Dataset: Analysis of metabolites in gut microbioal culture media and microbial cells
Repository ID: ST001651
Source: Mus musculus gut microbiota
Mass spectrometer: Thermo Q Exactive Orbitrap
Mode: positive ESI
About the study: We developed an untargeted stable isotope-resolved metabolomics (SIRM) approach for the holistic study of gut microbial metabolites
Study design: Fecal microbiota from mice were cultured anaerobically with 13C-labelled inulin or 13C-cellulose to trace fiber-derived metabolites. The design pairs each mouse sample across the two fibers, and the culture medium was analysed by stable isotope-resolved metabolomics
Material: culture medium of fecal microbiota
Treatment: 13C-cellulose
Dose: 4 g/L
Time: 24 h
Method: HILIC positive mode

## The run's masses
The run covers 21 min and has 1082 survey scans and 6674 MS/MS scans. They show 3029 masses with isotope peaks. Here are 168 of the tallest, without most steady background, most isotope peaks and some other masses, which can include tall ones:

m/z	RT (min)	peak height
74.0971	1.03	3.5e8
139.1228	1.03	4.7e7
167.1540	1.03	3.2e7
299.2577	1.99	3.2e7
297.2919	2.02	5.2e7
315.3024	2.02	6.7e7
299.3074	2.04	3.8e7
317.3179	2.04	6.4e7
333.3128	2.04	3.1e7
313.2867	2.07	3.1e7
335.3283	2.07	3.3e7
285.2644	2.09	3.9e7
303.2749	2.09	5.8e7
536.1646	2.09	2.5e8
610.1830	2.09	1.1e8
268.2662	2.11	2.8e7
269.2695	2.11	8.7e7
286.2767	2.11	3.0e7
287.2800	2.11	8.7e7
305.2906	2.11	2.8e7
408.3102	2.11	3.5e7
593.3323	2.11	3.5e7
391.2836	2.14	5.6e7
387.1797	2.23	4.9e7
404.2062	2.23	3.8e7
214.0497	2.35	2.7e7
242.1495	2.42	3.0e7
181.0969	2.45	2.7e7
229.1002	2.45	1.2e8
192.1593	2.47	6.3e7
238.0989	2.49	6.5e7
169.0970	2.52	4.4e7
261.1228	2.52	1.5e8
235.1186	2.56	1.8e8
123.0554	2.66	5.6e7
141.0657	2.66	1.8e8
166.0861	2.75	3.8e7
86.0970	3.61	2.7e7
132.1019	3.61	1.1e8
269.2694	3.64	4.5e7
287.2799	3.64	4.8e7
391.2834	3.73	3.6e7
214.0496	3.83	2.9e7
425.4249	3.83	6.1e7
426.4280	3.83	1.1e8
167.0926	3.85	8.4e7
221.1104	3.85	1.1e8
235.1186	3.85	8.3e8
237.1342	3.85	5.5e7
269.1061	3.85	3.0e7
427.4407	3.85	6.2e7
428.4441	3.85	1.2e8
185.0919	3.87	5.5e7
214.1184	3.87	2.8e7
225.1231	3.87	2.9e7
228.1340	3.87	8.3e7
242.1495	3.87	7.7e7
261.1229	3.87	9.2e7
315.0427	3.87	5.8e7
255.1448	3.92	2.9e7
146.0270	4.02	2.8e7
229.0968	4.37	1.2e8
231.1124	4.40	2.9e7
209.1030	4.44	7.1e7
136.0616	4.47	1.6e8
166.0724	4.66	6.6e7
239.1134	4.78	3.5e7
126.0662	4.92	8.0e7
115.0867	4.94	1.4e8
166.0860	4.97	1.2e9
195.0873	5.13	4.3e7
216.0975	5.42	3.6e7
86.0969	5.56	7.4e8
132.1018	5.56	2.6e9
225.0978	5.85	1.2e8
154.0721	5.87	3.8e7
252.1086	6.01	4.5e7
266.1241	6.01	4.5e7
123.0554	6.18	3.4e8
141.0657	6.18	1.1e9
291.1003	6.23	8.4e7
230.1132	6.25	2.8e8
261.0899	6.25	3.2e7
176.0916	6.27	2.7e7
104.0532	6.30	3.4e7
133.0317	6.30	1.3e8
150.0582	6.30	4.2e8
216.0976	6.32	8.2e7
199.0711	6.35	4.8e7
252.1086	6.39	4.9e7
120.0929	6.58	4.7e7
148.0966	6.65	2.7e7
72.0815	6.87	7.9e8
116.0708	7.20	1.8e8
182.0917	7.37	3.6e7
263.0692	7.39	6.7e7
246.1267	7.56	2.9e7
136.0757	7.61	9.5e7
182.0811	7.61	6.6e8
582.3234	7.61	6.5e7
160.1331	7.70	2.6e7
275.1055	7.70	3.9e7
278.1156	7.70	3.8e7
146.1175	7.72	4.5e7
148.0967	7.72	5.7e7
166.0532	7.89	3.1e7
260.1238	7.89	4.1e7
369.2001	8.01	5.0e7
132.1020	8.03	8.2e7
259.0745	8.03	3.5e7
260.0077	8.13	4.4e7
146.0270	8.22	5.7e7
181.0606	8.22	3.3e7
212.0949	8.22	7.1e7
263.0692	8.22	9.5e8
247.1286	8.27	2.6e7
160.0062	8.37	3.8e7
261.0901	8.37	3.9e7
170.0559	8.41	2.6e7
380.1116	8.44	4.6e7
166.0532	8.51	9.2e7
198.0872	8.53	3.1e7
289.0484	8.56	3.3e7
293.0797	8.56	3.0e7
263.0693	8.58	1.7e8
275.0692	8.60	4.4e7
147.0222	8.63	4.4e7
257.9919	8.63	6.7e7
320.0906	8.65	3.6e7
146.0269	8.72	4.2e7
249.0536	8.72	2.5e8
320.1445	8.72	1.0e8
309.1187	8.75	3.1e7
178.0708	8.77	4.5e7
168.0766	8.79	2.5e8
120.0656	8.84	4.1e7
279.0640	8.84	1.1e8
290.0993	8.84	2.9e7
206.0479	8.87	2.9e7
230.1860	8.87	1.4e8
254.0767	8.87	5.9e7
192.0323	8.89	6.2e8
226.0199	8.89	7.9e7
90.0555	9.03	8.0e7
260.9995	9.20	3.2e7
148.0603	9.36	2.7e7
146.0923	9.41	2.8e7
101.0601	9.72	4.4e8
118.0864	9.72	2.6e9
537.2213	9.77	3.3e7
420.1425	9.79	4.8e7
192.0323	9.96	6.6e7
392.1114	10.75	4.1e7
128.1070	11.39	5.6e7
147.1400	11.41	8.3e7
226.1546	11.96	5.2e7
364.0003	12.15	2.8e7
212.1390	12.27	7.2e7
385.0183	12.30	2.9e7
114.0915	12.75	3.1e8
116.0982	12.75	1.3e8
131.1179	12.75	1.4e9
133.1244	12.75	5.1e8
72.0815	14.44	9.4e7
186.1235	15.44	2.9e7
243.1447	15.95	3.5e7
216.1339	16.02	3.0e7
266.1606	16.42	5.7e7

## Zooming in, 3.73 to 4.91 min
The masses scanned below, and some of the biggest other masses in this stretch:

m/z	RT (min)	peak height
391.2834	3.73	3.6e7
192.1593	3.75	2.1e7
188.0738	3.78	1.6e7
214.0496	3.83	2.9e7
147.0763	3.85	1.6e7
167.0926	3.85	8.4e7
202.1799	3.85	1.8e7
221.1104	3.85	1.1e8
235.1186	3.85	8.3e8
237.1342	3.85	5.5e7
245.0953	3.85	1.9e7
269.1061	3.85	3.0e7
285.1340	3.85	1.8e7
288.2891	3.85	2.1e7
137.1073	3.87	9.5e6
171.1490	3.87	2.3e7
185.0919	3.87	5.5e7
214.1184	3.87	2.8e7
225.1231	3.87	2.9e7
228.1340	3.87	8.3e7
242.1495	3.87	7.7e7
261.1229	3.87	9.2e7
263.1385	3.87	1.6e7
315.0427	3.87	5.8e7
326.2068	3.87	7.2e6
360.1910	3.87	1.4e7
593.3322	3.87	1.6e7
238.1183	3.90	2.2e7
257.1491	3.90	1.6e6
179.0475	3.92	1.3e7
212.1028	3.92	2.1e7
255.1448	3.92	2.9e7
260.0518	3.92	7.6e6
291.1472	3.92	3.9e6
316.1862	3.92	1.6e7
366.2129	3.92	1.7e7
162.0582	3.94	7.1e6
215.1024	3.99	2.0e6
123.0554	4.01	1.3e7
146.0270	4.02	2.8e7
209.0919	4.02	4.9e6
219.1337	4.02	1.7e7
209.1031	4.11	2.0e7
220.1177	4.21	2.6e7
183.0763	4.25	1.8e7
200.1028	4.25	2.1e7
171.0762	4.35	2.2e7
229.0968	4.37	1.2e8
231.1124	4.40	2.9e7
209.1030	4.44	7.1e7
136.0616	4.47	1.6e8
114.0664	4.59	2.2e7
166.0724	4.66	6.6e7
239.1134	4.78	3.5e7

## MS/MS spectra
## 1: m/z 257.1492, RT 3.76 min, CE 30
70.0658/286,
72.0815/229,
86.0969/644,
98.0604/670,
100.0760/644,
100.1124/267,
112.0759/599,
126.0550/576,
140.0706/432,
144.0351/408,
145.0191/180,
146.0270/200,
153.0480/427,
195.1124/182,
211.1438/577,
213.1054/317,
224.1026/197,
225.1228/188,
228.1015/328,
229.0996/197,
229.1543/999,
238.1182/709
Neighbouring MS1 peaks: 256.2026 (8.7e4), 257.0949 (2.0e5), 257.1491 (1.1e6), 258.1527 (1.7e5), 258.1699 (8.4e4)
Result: Ion C12H21N2O4+, likely [M+H]+ of C12H20N2O4; structure open. Estimated probability 0.77.

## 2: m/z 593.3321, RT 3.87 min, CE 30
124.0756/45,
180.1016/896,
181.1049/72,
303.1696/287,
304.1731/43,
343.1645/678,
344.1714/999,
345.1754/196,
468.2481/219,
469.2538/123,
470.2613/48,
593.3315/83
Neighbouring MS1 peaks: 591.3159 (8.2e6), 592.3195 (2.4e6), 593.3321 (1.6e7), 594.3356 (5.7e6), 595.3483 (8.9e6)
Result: [M+H]+ of C33H44N4O6; a weak lead is Urobilinogen, CCC1=C(C)C(Cc2[nH]c(Cc3[nH]c(CC4NC(=O)C(C)=C4CC)c(C)c3CCC(=O)O)c(CCC(=O)O)c2C)NC1=O or something close to it. Estimated probability 0.51. Class: Tetrapyrroles and derivatives.
Ranked candidates for C33H44N4O6 [M+H]+:
- 0.37 Urobilinogen, CCC1=C(C)C(Cc2[nH]c(Cc3[nH]c(CC4NC(=O)C(C)=C4CC)c(C)c3CCC(=O)O)c(CCC(=O)O)c2C)NC1=O
- 0.06 CCC1=C(C)C(Cc2[nH]c(Cc3[nH]c(CC4NC(=O)C(CC)=C4C)c(C)c3CCC(=O)O)c(CCC(=O)O)c2C)NC1=O
- 0.57 not listed

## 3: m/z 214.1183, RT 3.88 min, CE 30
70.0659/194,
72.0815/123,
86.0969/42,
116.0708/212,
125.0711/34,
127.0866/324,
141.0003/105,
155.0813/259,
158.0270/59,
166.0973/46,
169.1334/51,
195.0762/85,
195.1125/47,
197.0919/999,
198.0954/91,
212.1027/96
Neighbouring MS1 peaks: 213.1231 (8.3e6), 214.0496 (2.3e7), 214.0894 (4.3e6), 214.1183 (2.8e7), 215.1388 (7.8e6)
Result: Ion C9H16N3O3+, likely [M+H]+ of C9H15N3O3; structure open. Estimated probability 0.86. Class: Carboxylic acids and derivatives. The spectrum may be mixed.
Ranked candidates for C9H15N3O3 [M+H]+:
- 0.21 2-[(2S,5S)-3,6-dioxo-5-propan-2-ylpiperazin-2-yl]acetamide, CC(C)C1NC(=O)C(CC(N)=O)NC1=O (in silico)
- 0.79 not listed

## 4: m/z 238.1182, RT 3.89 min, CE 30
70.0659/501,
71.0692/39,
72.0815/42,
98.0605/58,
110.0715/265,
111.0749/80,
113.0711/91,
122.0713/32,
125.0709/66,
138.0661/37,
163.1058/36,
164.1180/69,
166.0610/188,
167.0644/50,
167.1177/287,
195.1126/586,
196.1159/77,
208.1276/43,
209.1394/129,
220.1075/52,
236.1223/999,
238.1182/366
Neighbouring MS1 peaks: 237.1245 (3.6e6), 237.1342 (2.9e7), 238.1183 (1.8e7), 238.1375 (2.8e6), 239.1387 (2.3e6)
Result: The ion is C11H16N3O3+. Another ion of the same compound would help confirm this. Estimated probability 0.96.

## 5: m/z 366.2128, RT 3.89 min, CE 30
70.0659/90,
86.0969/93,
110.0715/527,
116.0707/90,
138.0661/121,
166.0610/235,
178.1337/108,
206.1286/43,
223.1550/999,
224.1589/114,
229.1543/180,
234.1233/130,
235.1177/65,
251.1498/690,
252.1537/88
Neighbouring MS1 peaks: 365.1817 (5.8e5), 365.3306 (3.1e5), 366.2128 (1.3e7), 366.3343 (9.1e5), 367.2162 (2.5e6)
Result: [M+H]+ of C17H27N5O4; a weak lead is CC(C)CC(NC(=O)C(N)Cc1cnc[nH]1)C(=O)N1CCCC1C(=O)O or something close to it. Estimated probability 0.52. Class: Carboxylic acids and derivatives.
Ranked candidates for C17H27N5O4 [M+H]+:
- 0.27 CC(C)CC(NC(=O)C(N)Cc1cnc[nH]1)C(=O)N1CCCC1C(=O)O
- 0.16 CCC(C)C(NC(=O)C(N)Cc1cnc[nH]1)C(=O)N1CCCC1C(=O)O
- 0.57 not listed

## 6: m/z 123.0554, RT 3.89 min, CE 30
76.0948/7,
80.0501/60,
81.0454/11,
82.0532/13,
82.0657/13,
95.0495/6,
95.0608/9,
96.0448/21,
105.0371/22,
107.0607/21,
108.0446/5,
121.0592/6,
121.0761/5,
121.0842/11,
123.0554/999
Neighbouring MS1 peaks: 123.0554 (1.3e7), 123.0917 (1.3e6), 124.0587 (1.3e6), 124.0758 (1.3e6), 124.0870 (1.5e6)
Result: Ion C6H7N2O+, likely [M+H]+ of C6H6N2O; structure open. Estimated probability 0.87.
Ranked candidates for C6H6N2O [M+H]+:
- 0.43 Nicotinamide, NC(=O)c1cccnc1
- 0.17 Isonicotinamide, NC(=O)c1ccncc1
- 0.04 5H-imidazo[2,1-b][1,3]oxazine, C1=COc2nccn2C1
- 0.36 not listed

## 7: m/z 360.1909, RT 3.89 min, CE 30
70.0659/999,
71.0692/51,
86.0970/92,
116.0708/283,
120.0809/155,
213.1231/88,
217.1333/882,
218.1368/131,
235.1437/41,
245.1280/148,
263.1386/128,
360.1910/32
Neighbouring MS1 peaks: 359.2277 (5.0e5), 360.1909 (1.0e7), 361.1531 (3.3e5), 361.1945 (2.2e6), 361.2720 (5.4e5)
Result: [M+H]+ of C19H25N3O4; probably Phe-Pro-Pro, NC(Cc1ccccc1)C(=O)N1CCCC1C(=O)N1CCCC1C(=O)O or a near isomer. Estimated probability 0.72. Class: Polypeptides.

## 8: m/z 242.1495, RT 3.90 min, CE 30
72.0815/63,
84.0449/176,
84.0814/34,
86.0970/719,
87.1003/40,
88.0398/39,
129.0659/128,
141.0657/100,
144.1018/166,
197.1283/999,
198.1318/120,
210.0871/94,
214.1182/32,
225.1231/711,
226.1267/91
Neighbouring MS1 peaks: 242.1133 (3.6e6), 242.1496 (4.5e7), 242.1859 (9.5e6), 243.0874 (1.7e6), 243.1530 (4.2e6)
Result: [M+H]+ of C11H19N3O3; a weak lead is CC(C)CC1NC(=O)C(CCC(N)=O)NC1=O or something close to it. Estimated probability 0.62. Class: Carboxylic acids and derivatives.

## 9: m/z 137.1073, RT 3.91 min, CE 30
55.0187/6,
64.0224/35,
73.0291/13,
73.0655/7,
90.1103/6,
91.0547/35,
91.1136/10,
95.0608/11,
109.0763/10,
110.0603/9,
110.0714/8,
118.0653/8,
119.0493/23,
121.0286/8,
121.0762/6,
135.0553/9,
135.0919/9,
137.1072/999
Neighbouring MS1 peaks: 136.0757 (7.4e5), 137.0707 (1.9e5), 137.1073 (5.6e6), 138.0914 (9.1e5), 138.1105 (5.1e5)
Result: Ion C8H13N2+, likely [M+H]+ of C8H12N2; structure open.

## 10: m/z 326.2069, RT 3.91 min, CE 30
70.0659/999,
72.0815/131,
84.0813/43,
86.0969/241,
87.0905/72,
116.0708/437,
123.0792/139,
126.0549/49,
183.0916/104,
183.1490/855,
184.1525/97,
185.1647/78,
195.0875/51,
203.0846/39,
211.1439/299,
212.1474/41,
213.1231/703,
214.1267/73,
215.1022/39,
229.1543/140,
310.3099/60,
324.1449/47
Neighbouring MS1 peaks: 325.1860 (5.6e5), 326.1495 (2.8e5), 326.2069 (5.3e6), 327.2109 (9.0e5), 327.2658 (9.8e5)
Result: [M+H]+ of C16H27N3O4; a weak lead is Ile-Pro-Pro, CCC(C)C(N)C(=O)N1CCCC1C(=O)N1CCCC1C(=O)O or something close to it. Estimated probability 0.52. Class: Polypeptides.
Ranked candidates for C16H27N3O4 [M+H]+:
- 0.41 Ile-Pro-Pro, CCC(C)C(N)C(=O)N1CCCC1C(=O)N1CCCC1C(=O)O
- 0.13 Leu-Pro-Pro, CC(C)CC(N)C(=O)N1CCCC1C(=O)N1CCCC1C(=O)O
- 0.46 not listed

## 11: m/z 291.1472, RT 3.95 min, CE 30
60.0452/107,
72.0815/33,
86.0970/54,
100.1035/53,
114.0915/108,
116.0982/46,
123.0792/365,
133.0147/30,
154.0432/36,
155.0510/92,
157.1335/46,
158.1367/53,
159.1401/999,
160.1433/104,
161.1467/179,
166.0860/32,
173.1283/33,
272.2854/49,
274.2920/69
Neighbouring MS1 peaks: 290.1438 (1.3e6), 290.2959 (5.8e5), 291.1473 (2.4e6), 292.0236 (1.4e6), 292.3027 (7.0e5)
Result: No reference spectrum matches. No formula scored well. Low-mass fragments fit 86.0970 C5H12N+, 60.0452 C2H6NO+.

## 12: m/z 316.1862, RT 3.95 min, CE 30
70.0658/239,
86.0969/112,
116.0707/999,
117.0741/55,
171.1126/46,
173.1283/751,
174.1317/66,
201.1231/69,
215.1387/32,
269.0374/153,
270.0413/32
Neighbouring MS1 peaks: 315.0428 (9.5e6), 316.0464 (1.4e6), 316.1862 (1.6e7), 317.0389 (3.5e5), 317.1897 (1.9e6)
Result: Ion C14H26N3O5+, likely [M+H]+ of C14H25N3O5; structure open. Estimated probability 0.98. Class: Carboxylic acids and derivatives.
Ranked candidates for C14H25N3O5 [M+H]+:
- 0.22 Ser-Ile-Pro, CCC(C)C(NC(=O)C(N)CO)C(=O)N1CCCC1C(=O)O
- 0.17 Ser-Leu-Pro, CC(C)CC(NC(=O)C(N)CO)C(=O)N1CCCC1C(=O)O
- 0.61 not listed

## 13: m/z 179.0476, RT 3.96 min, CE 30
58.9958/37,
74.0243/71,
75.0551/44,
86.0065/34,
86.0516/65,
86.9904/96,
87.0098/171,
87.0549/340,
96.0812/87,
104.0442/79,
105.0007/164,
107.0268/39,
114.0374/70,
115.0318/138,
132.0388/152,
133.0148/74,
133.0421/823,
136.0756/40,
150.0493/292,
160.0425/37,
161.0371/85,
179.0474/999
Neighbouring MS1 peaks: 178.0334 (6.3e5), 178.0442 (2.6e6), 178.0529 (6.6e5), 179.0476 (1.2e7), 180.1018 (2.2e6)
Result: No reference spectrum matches. No formula scored well. Losses from the precursor: H2O to 161.0371, CH2O2 to 133.0421, CH2O2 + H2O to 115.0318. Low-mass fragments fit 87.0549 C3H7N2O+, 75.0551 C2H7N2O+, 74.0243 C2H4NO2+.

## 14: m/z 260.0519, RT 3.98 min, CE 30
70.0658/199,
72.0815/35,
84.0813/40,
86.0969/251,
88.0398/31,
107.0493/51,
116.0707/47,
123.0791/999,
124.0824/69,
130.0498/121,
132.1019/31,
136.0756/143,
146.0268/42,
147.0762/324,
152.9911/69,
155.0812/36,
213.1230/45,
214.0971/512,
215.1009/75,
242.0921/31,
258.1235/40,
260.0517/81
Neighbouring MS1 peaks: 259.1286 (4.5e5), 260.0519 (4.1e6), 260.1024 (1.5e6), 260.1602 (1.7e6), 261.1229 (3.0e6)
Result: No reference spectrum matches. No formula scored well. Low-mass fragments fit 130.0498 C5H8NO3+, 70.0658 C4H8N+. Commonly read as 70.0658 (proline immonium), though other structures fit.

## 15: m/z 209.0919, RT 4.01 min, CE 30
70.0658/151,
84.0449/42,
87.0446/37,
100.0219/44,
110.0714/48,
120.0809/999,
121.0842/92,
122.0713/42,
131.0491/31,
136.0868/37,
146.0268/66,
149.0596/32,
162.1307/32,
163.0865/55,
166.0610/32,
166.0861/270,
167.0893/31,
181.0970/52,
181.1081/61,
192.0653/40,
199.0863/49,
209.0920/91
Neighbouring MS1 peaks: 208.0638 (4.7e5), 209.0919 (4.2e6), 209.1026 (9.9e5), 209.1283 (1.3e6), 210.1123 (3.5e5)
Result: [M+H]+ of C10H12N2O3, probably N-carbamoylphenylalanine, NC(=O)NC(Cc1ccccc1)C(=O)O. Estimated probability 0.70. Class: Carboxylic acids and derivatives.
Ranked candidates for C10H12N2O3 [M+H]+:
- 0.70 N-carbamoylphenylalanine, NC(=O)NC(Cc1ccccc1)C(=O)O
- 0.30 not listed

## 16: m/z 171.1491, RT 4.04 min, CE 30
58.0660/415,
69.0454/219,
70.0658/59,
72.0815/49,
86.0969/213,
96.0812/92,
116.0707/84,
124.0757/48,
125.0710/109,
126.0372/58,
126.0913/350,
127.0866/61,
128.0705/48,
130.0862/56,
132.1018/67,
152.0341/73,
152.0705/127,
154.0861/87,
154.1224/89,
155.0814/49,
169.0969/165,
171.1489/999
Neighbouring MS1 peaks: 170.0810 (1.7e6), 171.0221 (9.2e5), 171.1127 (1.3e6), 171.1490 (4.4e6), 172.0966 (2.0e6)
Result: Best ion formula, uncertain: C9H19N2O+. Estimated probability 0.79.

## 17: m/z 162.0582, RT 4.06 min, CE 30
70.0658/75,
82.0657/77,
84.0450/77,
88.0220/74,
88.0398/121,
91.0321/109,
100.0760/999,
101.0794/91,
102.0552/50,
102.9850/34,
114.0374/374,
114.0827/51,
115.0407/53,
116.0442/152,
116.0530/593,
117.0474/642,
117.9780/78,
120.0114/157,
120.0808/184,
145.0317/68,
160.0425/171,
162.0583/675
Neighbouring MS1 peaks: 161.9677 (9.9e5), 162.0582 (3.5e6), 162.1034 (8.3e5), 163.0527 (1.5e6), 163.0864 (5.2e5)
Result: Ion C6H12NO2S+, likely [M+H]+ of C6H11NO2S; structure open. Estimated probability 0.92.

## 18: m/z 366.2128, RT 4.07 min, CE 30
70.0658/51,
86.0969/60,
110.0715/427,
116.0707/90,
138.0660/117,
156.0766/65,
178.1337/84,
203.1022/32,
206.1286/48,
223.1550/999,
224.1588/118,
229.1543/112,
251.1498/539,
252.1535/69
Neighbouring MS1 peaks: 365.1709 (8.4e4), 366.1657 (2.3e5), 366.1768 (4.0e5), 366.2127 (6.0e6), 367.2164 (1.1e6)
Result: [M+H]+ of C17H27N5O4; a weak lead is CCC(C)C(NC(=O)C(N)Cc1cnc[nH]1)C(=O)N1CCCC1C(=O)O or something close to it. Estimated probability 0.51. Class: Carboxylic acids and derivatives.

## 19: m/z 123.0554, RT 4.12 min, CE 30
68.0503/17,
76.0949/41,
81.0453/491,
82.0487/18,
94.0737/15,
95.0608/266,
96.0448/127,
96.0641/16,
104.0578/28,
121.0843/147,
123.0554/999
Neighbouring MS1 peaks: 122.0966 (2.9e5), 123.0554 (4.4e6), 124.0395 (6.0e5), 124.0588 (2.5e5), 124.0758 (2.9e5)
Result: Ion C6H7N2O+, likely [M+H]+ of C6H6N2O; structure open. Estimated probability 0.87.

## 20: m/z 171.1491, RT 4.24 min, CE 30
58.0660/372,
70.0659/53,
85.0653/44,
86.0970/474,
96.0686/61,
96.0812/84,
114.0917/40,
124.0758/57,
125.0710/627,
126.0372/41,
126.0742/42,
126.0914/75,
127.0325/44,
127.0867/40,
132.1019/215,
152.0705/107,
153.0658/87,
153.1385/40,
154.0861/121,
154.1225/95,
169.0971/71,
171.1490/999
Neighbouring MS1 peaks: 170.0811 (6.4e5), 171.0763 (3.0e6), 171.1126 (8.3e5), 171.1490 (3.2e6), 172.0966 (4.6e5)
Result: Ion C9H19N2O+, likely [M+H]+ of C9H18N2O; structure open. The spectrum may be mixed.

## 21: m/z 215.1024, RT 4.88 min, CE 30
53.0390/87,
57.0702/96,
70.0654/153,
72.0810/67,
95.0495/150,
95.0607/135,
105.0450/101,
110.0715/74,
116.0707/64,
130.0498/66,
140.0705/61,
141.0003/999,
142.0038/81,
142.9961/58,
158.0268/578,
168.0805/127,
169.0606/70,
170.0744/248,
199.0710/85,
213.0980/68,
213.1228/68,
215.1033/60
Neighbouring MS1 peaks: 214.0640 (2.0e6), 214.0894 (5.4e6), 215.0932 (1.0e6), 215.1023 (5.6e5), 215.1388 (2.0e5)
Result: Best ion formula, uncertain: C9H15N2O4+. Another ion of the same compound would help confirm this. Much of the strong signal is not assigned to this ion. The spectrum may be mixed.

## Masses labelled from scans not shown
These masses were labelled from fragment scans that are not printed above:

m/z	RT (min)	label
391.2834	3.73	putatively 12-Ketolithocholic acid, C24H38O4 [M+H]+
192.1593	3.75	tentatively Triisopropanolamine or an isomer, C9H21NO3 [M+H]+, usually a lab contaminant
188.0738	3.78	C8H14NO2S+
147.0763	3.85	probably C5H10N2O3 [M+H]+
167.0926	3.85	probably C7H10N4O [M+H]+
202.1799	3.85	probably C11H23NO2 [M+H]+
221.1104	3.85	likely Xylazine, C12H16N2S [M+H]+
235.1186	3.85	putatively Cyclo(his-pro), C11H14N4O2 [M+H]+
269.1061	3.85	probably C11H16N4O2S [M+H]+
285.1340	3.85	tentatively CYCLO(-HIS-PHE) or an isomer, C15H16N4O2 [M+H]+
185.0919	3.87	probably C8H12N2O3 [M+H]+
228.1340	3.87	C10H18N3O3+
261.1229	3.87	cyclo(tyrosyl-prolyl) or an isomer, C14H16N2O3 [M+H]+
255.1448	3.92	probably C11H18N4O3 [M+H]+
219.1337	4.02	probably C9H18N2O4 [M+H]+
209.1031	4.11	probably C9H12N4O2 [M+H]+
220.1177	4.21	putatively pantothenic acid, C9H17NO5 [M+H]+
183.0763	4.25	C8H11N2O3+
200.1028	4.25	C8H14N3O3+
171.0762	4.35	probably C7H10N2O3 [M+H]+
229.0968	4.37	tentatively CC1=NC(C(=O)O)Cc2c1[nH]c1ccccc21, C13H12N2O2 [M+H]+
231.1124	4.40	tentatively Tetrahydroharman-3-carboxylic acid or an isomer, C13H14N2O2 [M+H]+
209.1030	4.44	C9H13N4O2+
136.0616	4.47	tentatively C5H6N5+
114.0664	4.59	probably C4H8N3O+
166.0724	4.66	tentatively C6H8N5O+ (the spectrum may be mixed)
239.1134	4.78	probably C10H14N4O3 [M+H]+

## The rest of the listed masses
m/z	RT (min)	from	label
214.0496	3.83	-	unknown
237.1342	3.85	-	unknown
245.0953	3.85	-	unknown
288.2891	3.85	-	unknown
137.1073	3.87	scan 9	probably C8H12N2 [M+H]+
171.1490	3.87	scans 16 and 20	probably C9H18N2O [M+H]+ (the spectrum may be mixed)
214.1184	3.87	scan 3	probably C9H15N3O3 [M+H]+ (the spectrum may be mixed)
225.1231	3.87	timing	probably [M+H-NH3]+ of the molecule that gives 242.1495 (tentatively CC(C)CC1NC(=O)C(CCC(N)=O)NC1=O or an isomer)
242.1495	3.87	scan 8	tentatively CC(C)CC1NC(=O)C(CCC(N)=O)NC1=O or an isomer, C11H19N3O3 [M+H]+
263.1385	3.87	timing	probably an in-source fragment of the molecule that gives 360.1910 (likely Phe-Pro-Pro or an isomer)
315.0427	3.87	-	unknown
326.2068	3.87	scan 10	tentatively Ile-Pro-Pro or an isomer, C16H27N3O4 [M+H]+
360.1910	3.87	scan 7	likely Phe-Pro-Pro or an isomer, C19H25N3O4 [M+H]+
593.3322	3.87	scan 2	tentatively Urobilinogen or an isomer, C33H44N4O6 [M+H]+
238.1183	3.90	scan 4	probably C11H16N3O3+
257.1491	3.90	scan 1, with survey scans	probably an isotope peak of 255.1448, and not the ion that its scan alone suggests
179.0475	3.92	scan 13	unknown
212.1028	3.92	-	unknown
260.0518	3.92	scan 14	unknown
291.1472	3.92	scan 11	unknown
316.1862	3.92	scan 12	probably C14H25N3O5 [M+H]+
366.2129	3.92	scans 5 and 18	tentatively CC(C)CC(NC(=O)C(N)Cc1cnc[nH]1)C(=O)N1CCCC1C(=O)O or an isomer, C17H27N5O4 [M+H]+
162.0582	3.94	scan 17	probably C6H11NO2S [M+H]+
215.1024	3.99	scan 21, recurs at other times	tentatively C9H15N2O4+ (the spectrum may be mixed) (perhaps background, or a peak's tail)
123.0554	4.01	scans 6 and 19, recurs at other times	probably C6H6N2O [M+H]+ (perhaps background, or a peak's tail)
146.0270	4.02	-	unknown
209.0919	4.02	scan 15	likely N-carbamoylphenylalanine, C10H12N2O3 [M+H]+

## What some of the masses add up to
- At 3.87 min, 2 masses probably come from one molecule, likely Phe-Pro-Pro or an isomer (C19H25N3O4): 360.1910 [M+H]+ and 263.1385 fragment.
- At 3.87 min, 2 masses probably come from one molecule, tentatively CC(C)CC1NC(=O)C(CCC(N)=O)NC1=O or an isomer (C11H19N3O3): 242.1495 [M+H]+ and 225.1231 [M+H-NH3]+.